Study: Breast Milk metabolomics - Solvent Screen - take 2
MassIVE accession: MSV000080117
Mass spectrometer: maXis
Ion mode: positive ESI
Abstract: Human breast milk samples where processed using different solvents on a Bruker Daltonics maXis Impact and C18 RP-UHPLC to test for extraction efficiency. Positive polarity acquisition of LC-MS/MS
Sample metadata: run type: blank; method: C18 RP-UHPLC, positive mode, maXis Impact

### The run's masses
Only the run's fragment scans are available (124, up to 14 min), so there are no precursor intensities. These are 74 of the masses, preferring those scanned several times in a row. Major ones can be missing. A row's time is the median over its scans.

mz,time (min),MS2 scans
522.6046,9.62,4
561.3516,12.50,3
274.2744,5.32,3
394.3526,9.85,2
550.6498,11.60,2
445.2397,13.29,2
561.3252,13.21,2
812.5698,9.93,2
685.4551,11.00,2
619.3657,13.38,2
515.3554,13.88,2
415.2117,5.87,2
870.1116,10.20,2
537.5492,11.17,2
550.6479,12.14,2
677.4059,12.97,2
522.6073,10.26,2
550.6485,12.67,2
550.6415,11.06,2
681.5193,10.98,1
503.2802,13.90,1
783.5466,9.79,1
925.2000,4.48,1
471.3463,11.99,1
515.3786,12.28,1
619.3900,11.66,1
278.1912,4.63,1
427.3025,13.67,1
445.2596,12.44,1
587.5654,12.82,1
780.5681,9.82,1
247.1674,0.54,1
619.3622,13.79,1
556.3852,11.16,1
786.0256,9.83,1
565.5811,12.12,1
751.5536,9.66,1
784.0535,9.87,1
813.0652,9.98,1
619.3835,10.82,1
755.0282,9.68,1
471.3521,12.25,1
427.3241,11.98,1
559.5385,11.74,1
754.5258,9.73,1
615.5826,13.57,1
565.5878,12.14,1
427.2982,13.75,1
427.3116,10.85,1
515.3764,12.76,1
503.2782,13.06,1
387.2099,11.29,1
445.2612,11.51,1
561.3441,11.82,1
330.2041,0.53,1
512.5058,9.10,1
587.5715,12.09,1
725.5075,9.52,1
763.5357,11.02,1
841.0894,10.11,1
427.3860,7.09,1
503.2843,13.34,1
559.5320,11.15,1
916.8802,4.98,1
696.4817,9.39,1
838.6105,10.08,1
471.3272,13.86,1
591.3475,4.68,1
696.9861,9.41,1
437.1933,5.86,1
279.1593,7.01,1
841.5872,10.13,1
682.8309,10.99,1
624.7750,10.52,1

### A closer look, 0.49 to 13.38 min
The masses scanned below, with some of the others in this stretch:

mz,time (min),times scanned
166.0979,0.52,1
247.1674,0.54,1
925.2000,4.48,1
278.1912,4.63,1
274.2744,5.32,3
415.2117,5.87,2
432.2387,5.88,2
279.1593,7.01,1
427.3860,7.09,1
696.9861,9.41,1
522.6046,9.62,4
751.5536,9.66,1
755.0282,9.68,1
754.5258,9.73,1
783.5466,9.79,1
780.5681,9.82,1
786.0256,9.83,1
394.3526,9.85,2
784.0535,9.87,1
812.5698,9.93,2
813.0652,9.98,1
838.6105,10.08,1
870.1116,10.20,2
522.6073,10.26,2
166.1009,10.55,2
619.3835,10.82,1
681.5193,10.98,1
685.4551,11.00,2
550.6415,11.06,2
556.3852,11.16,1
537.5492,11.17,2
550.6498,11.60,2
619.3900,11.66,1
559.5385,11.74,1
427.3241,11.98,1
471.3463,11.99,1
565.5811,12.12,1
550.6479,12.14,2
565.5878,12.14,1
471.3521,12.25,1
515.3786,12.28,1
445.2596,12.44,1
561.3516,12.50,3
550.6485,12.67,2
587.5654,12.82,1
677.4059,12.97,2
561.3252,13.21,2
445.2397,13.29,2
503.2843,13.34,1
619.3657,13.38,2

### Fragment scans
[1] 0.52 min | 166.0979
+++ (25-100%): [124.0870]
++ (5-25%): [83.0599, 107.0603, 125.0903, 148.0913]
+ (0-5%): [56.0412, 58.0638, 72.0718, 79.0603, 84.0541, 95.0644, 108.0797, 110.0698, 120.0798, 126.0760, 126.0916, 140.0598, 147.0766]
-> Likely formula C8H11N3O ([M+H]+, ion C8H12N3O+). Class: Organonitrogen compounds.
Ranked candidates for C8H11N3O [M+H]+: N-(4,6-dimethylpyrimidin-2-yl)acetamide, CC(=O)Nc1nc(C)cc(C)n1, p=0.05; N-(2,5-dimethylpyrimidin-4-yl)acetamide, CC(=O)Nc1nc(C)ncc1C (in silico), p=0.05; other, p=0.90
Fragment ions: 124.0870 C6H10N3+; 108.0797 C7H10N+; 107.0603 C6H7N2+; 83.0599 C4H7N2+

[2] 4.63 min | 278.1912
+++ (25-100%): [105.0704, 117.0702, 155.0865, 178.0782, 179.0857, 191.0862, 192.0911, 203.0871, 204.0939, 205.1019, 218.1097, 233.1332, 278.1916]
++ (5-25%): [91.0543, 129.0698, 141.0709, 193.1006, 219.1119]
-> Neutral formula C20H23N ([M+H]+); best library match Amitriptyline, SMILES c12ccccc1C(=CCCN(C)C)c1ccccc1CC2. Compound class: Benzenoids > Dibenzocycloheptenes.
Fragment ions: 278.1916 C20H24N+ (precursor); 233.1332 C18H17+; 205.1019 C16H13+; 193.1006 C15H13+; 191.0862 C15H11+; 179.0857 C14H11+; 155.0865 C12H11+; 141.0709 C11H9+; 129.0698 C10H9+; 117.0702 C9H9+; 105.0704 C8H9+; 91.0543 C7H7+ benzyl/tropylium

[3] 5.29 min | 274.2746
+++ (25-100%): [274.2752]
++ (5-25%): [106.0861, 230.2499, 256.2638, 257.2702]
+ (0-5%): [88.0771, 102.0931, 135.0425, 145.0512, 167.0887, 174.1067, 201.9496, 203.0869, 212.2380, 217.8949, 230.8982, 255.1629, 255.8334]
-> Best ion formula, uncertain: C16H36NO2+.
Ranked candidates: Palmitic acid, CCCCCCCCCCCCCCCC(=O)O as [M+NH4]+, p=0.24; Lauryldiethanolamine, CCCCCCCCCCCCN(CCO)CCO as [M+H]+, p=0.10; other, p=0.66
Fragment ions: 274.2752 C16H36NO2+ (precursor); 256.2638 C16H34NO+; 230.2499 C14H32NO+; 212.2380 C14H30N+; 106.0861 C4H12NO2+; 88.0771 C4H10NO+

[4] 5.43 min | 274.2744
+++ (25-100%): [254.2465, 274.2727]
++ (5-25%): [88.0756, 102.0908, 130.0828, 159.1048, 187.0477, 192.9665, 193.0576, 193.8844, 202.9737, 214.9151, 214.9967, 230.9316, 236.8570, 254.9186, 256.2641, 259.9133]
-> Best ion formula, uncertain: C16H36NO2+.

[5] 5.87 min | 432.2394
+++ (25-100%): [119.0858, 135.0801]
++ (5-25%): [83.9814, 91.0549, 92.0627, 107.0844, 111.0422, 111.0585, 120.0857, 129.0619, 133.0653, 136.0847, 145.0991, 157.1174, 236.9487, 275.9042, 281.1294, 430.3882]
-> Ion formula C24H34NO6+; adduct and structure open.
Fragment ions: 135.0801 C9H11O+; 133.0653 C9H9O+; 119.0858 C9H11+; 111.0422 C6H7O2+; 107.0844 C8H11+; 91.0549 C7H7+

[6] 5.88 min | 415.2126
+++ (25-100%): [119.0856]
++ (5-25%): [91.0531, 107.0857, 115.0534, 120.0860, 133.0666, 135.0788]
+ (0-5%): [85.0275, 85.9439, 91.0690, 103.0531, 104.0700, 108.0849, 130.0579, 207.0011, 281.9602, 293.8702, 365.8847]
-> Likely formula C24H30O6 ([M+H]+, ion C24H31O6+).
Fragment ions: 135.0788 C9H11O+; 119.0856 C9H11+; 115.0534 C9H7+; 107.0857 C8H11+; 91.0531 C7H7+; 85.0275 C4H5O2+

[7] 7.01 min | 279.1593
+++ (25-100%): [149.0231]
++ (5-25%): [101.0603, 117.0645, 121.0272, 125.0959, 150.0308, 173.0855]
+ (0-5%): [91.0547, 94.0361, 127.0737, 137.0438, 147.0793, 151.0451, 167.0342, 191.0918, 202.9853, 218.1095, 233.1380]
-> Likely formula C16H22O4 ([M+H]+, ion C16H23O4+).
Ranked candidates for C16H22O4 [M+H]+: Octyl hydrogen phthalate, CCCCCCCCOC(=O)c1ccccc1C(=O)O, p=0.07; Diisobutyl phthalate, CC(C)COC(=O)c1ccccc1C(=O)OCC(C)C, p=0.05; Dibutyl phthalate, CCCCOC(=O)c1ccccc1C(=O)OCCCC, p=0.03; other, p=0.85
Fragment ions: 167.0342 C8H7O4+; 149.0231 C8H5O3+; 147.0793 C10H11O+; 127.0737 C7H11O2+; 125.0959 C8H13O+; 121.0272 C7H5O2+; 101.0603 C5H9O2+; 91.0547 C7H7+

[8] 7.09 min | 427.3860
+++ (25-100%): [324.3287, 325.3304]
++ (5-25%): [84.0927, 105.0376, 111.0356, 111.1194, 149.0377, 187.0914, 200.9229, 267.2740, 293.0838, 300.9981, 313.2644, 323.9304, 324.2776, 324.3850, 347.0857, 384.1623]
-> Ranked ion formulas (unconfirmed): C25H51N2O3+, score 0.10. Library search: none.

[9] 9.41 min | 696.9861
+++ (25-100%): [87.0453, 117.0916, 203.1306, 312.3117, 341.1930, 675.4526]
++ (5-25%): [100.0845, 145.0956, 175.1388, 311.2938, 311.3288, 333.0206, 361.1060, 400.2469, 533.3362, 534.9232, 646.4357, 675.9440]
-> By mass alone: 145.0956 C6H13N2O2+, 87.0453 C4H7O2+. No confident formula. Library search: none.

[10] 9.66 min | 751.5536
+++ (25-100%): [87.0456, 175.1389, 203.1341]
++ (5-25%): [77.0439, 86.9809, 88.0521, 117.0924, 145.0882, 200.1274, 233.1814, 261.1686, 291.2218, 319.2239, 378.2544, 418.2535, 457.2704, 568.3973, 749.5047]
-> By mass alone: 117.0924 C6H13O2+, 87.0456 C4H7O2+. No confident formula. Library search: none.

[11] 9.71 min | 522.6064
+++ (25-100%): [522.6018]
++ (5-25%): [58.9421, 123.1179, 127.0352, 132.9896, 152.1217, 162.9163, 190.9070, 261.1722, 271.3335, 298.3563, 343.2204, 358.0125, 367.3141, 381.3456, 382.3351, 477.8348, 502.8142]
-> By mass alone: 123.1179 C9H15+. No confident formula. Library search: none.

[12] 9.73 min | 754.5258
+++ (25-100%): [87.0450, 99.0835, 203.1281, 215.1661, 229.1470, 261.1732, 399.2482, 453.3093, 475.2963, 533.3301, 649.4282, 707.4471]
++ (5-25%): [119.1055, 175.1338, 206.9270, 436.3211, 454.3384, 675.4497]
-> By mass alone: 119.1055 C6H15O2+, 87.0450 C4H7O2+. Ranked ion formulas (unconfirmed): C45H72NO8+, score 0.09. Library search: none.

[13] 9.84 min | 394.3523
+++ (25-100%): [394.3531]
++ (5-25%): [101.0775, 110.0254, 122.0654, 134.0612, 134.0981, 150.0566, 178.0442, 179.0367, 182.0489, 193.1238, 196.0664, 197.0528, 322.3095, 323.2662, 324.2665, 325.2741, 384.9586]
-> Best ion formula, uncertain: C21H48NO5+. The call may need more than this one scan.

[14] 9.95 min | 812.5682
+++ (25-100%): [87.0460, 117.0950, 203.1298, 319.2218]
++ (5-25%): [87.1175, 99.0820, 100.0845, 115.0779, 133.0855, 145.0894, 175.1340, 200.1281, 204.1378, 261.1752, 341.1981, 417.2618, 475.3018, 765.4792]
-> By mass alone: 99.0820 C6H11O+, 87.1175 C6H15+. No confident formula. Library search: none.

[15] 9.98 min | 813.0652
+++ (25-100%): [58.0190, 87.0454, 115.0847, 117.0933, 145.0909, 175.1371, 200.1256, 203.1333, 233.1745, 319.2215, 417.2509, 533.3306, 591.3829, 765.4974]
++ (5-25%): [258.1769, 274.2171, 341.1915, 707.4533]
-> By mass alone: 115.0847 C5H11N2O+, 87.0454 C4H7O2+. No confident formula. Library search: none.

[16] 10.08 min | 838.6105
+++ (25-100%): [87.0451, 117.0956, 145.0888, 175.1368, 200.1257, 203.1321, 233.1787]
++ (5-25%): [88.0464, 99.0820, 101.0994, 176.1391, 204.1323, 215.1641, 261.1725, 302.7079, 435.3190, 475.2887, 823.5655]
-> By mass alone: 99.0820 C6H11O+, 87.0451 C4H7O2+. No confident formula. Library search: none.

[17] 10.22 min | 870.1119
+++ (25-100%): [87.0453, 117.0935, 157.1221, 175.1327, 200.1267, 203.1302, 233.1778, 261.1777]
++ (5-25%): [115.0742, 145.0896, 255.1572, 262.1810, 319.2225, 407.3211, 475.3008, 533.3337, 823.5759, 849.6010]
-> By mass alone: 87.0453 C4H7O2+. No confident formula. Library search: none.

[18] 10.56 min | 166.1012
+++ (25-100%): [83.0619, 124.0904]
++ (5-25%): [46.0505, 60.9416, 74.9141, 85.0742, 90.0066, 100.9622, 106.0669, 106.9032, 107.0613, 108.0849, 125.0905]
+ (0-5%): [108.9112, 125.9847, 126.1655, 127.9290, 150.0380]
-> Neutral losses: C2H2O to 124.0904. No confident formula. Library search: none.

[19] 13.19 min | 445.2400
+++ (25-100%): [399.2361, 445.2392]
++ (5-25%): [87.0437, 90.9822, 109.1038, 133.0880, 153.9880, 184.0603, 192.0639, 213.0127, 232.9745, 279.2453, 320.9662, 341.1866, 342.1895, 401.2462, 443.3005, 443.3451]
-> Neutral losses: CO2 to 401.2462, CH2O2 to 399.2361. By mass alone: 87.0437 C4H7O2+. No confident formula. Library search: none.

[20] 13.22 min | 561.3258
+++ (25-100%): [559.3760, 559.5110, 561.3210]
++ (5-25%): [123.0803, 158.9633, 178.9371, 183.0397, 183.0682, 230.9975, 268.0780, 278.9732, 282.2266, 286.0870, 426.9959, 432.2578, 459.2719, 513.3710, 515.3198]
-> Neutral losses: CH2O2 to 515.3198. No confident formula. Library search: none.

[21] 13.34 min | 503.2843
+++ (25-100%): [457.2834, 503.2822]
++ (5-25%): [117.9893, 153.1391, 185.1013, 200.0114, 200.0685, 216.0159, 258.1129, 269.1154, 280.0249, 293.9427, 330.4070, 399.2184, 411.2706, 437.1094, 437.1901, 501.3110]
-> By mass alone: 153.1391 C9H17N2+. No confident formula. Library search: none.

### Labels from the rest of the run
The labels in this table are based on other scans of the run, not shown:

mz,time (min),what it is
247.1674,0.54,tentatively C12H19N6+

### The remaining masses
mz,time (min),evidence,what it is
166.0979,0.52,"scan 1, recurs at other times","probably C8H11N3O [M+H]+ (perhaps background, or a peak's tail)"
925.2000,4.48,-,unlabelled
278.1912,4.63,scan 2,"putatively Amitriptyline, C20H23N [M+H]+"
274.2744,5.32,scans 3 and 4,tentatively C16H36NO2+
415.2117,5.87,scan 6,probably C24H30O6 [M+H]+
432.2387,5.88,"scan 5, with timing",probably [M+NH4]+ of the molecule that gives 415.2117 (C24H30O6)
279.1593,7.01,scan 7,probably C16H22O4 [M+H]+
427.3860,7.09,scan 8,unlabelled
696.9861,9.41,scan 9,unlabelled
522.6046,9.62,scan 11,unlabelled
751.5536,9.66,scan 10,unlabelled
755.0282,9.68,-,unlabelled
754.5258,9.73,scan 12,unlabelled
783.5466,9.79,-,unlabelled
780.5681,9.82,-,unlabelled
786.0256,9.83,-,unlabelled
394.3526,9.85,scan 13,tentatively C21H48NO5+
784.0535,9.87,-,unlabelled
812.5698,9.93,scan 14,unlabelled
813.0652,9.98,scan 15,unlabelled
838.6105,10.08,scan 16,unlabelled
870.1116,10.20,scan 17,unlabelled
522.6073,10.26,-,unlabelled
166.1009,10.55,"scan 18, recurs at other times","unlabelled (perhaps background, or a peak's tail)"
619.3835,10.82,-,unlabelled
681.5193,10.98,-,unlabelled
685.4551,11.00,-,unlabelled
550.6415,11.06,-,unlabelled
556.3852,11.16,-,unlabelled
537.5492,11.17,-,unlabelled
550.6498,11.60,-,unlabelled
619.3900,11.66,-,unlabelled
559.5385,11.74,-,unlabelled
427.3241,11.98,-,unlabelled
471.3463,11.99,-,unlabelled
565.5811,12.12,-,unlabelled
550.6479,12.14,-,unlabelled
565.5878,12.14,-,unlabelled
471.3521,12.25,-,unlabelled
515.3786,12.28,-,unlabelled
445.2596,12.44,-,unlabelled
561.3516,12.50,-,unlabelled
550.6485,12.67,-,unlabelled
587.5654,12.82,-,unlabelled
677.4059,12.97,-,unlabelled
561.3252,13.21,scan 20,unlabelled
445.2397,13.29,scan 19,unlabelled
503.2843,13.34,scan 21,unlabelled
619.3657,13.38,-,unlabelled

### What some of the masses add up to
- At 5.87 min, 2 masses probably come from one molecule, C24H30O6: 415.2117 [M+H]+ and 432.2387 [M+NH4]+.